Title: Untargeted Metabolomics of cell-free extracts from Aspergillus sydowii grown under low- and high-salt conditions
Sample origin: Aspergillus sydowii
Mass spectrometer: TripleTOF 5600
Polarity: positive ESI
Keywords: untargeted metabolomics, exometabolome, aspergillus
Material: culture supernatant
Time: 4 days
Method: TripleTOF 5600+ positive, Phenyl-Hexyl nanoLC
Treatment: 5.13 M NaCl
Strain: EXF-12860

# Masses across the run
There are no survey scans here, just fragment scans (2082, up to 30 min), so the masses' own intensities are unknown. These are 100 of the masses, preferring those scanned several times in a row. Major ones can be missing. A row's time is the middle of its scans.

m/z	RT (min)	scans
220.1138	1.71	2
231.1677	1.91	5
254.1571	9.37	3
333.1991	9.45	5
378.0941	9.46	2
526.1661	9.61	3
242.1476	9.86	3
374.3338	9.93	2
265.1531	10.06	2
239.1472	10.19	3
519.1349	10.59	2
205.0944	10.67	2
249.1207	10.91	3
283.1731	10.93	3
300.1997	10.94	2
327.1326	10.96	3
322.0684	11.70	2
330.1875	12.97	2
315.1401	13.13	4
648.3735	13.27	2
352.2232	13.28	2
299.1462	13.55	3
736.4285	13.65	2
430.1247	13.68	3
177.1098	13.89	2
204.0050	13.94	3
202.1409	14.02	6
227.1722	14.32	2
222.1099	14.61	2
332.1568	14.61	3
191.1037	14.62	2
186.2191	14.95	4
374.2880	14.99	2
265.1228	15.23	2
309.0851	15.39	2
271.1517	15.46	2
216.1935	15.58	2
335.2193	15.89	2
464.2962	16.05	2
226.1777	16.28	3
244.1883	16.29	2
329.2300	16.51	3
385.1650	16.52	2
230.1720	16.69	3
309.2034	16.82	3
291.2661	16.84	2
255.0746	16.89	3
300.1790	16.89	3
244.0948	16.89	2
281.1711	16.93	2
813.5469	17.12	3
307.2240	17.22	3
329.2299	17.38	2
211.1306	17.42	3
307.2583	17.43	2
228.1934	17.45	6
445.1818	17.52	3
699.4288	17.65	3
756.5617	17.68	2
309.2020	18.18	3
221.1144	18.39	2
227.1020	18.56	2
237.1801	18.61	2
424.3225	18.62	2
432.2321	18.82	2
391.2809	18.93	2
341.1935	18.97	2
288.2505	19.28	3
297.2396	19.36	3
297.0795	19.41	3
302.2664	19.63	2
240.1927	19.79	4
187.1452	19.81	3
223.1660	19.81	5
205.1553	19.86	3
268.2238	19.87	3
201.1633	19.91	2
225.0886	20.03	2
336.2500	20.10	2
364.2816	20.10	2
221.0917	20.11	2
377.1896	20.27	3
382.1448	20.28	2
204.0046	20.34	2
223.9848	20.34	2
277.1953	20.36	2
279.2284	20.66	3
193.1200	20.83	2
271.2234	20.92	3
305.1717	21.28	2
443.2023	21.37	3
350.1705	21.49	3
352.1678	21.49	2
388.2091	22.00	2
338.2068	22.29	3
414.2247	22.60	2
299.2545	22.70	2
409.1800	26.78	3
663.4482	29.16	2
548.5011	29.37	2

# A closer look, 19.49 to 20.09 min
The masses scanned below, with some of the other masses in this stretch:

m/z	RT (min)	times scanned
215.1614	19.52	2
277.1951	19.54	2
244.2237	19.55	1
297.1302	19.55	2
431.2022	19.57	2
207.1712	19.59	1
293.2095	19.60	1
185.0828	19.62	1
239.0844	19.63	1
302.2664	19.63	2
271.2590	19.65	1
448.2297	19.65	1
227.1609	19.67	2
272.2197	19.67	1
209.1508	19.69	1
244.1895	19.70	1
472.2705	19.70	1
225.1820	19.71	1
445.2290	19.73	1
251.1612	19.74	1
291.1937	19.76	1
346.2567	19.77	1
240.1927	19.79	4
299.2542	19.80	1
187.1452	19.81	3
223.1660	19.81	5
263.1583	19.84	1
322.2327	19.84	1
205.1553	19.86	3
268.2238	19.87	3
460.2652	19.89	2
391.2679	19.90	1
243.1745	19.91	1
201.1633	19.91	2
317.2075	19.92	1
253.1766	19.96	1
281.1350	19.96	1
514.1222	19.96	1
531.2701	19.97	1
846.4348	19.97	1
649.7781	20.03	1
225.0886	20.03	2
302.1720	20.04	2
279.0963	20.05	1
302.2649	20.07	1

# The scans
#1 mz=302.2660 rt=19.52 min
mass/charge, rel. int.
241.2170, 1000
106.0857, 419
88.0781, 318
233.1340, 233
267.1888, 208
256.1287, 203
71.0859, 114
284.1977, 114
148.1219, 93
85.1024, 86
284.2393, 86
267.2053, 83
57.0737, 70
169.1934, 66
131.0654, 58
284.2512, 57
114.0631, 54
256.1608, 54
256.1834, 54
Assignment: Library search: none. No formula scored well. Small ions: 71.0859 C5H11+.

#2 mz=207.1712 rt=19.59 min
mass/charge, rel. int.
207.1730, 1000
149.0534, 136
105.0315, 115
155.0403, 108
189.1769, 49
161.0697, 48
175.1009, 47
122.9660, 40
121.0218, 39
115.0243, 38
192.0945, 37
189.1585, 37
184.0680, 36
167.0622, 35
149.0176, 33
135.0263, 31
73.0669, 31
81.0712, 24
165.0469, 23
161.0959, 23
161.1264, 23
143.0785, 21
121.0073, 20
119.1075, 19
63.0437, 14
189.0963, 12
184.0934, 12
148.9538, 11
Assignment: Tentative composition C14H23O+. A better scan would help confirm this.

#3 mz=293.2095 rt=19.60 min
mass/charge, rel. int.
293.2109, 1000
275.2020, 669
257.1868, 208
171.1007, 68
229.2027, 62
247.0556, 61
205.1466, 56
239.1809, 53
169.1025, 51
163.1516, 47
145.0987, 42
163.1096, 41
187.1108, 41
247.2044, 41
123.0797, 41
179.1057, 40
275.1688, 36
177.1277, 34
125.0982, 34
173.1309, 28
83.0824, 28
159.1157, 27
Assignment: Assigned product ions: 275.2020 C18H27O2+, 247.2044 C17H27O+, 171.1007 C9H15O3+. C18H29O3+; most likely C18H28O3 as [M+H]+. No structure assigned.

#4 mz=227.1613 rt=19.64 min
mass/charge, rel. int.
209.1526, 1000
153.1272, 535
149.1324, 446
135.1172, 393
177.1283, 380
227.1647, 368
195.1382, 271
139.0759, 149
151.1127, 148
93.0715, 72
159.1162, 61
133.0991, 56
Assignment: Assigned product ions: 209.1526 C13H21O2+, 153.1272 C10H17O+, 149.1324 C11H17+, 135.1172 C10H15+. Composition C13H23O3+; not identified further.

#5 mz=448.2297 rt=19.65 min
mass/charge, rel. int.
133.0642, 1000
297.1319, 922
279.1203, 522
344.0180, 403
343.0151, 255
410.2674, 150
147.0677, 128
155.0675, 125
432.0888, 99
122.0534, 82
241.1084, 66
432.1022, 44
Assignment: Assigned ions: 297.1319 C15H21O6+, 279.1203 C15H19O5+, 133.0642 C9H9O+. C24H34NO7+; most likely C24H30O7 as [M+NH4]+. No structure assigned.

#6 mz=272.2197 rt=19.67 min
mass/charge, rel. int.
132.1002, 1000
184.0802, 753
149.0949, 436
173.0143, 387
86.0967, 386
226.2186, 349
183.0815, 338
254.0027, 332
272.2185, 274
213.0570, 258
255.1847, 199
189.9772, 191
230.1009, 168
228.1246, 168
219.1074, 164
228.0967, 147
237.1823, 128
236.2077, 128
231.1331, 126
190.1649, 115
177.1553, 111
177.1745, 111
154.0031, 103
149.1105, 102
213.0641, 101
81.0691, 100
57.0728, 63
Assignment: Fragments: 149.0949 C10H13O+, 86.0967 C5H12N+, 81.0691 C6H9+. C15H30NO3+; most likely C15H29NO3 as [M+H]+. No structure assigned.

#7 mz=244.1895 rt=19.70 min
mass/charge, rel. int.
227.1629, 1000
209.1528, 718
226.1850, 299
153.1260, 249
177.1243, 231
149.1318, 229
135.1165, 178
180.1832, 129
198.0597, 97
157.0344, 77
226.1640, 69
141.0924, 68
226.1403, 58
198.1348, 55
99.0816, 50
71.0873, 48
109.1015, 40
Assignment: Composition C13H26NO3+; not identified further. Another ion of the same compound would help confirm this.

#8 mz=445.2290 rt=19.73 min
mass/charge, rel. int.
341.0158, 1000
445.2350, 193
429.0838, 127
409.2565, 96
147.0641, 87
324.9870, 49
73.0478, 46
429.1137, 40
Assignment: Likely siloxane background ion.

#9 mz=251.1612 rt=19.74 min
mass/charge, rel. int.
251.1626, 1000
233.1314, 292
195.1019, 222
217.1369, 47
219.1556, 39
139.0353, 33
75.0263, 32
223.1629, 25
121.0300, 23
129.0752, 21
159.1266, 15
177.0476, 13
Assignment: Tentative composition C15H23O3+. A better scan would help confirm this.

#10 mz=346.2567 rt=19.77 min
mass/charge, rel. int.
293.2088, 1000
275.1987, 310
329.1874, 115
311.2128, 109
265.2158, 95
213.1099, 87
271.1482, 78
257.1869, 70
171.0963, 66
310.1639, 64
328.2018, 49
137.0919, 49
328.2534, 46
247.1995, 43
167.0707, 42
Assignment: Tentative composition C18H36NO5+.

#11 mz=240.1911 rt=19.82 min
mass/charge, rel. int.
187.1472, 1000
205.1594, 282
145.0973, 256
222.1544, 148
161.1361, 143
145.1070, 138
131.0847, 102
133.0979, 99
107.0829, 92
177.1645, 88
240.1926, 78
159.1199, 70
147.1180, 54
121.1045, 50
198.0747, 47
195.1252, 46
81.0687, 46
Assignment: Assigned product ions: 205.1594 C14H21O+, 187.1472 C14H19+, 177.1645 C13H21+, 131.0847 C10H11+, 81.0687 C6H9+. Tentative composition C14H26NO2+.

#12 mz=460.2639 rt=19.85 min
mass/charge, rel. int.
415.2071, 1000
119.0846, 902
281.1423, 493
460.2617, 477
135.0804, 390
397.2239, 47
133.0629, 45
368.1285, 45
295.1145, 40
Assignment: Assigned ions: 135.0804 C9H11O+, 119.0846 C9H11+. Tentative composition C26H38NO6+.

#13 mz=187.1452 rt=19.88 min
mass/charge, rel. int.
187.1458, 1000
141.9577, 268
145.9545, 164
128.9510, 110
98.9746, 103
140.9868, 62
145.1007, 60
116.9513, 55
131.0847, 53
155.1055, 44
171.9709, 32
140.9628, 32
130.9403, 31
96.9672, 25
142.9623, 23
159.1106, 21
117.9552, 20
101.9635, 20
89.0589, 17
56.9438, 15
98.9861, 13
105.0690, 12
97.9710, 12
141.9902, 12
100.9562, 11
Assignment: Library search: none. No formula scored well. Neutral losses: C4H8 to 131.0847. Small ions: 89.0589 C4H9O2+.

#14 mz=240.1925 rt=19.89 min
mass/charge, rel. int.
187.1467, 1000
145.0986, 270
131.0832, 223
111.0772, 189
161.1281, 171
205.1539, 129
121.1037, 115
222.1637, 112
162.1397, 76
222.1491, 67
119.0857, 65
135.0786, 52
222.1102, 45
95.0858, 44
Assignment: Tentative composition C14H26NO2+. A better scan would help confirm this.

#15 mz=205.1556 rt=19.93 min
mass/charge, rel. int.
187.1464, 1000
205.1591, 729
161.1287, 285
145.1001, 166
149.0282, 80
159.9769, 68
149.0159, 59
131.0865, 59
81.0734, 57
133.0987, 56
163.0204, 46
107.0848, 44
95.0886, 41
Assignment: Tentative composition C14H21O+. Possibly formed in the source.

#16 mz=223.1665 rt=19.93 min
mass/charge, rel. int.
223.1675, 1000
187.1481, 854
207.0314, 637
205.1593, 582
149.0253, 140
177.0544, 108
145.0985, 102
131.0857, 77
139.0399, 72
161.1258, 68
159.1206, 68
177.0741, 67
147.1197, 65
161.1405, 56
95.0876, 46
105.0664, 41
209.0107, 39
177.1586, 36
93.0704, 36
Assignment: Assigned ions: 205.1593 C14H21O+, 187.1481 C14H19+, 93.0704 C7H9+. C14H23O2+; most likely C14H22O2 as [M+H]+. No structure assigned.

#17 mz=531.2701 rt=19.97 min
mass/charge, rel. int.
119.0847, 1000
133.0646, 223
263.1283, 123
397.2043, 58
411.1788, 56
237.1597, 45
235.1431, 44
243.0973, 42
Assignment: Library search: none. Candidate ion formulas, none certain: C25H43N2O8S+, score 0.13. Small ions: 119.0847 C9H11+.

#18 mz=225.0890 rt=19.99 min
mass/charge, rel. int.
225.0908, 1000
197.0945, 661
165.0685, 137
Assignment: Fragments: 197.0945 C14H13O+, 165.0685 C13H9+. [M+H-H2O]+ of C15H14O3; best candidate, uncertain: methyl 2-hydroxy-2,2-diphenylacetate, COC(=O)C(O)(c1ccccc1)c1ccccc1.
Structure candidates for C15H14O3 [M+H-H2O]+, most likely first:
  methyl 2-hydroxy-2,2-diphenylacetate, COC(=O)C(O)(c1ccccc1)c1ccccc1 (68%)
  none of these (32%)

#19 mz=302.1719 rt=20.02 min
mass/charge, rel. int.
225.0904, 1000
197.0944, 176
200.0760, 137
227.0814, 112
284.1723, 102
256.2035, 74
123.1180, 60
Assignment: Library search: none. Candidate ion formulas, none certain: C18H24NO3+, score 0.22.

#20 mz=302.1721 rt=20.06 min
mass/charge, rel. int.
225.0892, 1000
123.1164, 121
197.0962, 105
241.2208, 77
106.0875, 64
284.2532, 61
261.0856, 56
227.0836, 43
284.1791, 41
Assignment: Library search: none. Candidate ion formulas, none certain: C18H24NO3+, score 0.60. The first would be C18H23NO3 as [M+H]+. Assuming C18H24NO3+: peaks explained: 225.0892 C15H13O2+, 197.0962 C14H13O+, 123.1164 C9H15+.

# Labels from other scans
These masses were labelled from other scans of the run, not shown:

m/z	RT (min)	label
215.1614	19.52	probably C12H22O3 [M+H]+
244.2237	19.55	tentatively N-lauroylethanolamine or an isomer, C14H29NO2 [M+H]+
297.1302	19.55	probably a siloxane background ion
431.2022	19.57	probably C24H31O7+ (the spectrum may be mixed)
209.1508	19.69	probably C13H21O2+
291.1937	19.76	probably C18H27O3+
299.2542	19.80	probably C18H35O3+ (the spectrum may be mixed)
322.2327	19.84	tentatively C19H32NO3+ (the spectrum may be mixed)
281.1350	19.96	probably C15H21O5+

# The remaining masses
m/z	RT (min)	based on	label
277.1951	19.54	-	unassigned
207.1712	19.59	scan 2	tentatively C14H23O+
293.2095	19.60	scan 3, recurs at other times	probably C18H28O3 [M+H]+ (perhaps background, or a peak's tail)
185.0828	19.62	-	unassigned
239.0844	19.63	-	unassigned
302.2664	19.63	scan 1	unassigned
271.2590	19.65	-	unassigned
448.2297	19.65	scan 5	probably C24H30O7 [M+NH4]+
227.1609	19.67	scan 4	C13H23O3+
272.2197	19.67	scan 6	probably C15H29NO3 [M+H]+
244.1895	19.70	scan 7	probably C13H26NO3+
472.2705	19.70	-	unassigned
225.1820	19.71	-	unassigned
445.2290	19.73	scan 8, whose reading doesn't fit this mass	unassigned
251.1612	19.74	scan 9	tentatively C15H23O3+
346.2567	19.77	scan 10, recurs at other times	tentatively C18H36NO5+ (perhaps background, or a peak's tail)
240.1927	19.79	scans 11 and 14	tentatively C14H26NO2+
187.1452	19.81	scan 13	unassigned
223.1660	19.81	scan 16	probably C14H22O2 [M+H]+
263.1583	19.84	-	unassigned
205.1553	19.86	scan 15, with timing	probably [M+H-H2O]+ of the molecule that gives 223.1660 (C14H22O2)
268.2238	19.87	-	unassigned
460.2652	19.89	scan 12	tentatively C26H38NO6+
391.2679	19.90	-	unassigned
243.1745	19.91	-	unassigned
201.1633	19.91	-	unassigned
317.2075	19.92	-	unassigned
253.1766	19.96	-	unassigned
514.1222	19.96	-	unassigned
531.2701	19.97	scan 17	unassigned
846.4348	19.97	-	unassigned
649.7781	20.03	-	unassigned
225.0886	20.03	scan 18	tentatively methyl 2-hydroxy-2,2-diphenylacetate, C15H14O3 [M+H-H2O]+
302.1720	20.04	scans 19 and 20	unassigned
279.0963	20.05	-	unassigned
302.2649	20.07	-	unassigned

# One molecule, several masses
- At 19.81 min, 2 masses probably come from one molecule, C14H22O2: 223.1660 [M+H]+ and 205.1553 [M+H-H2O]+.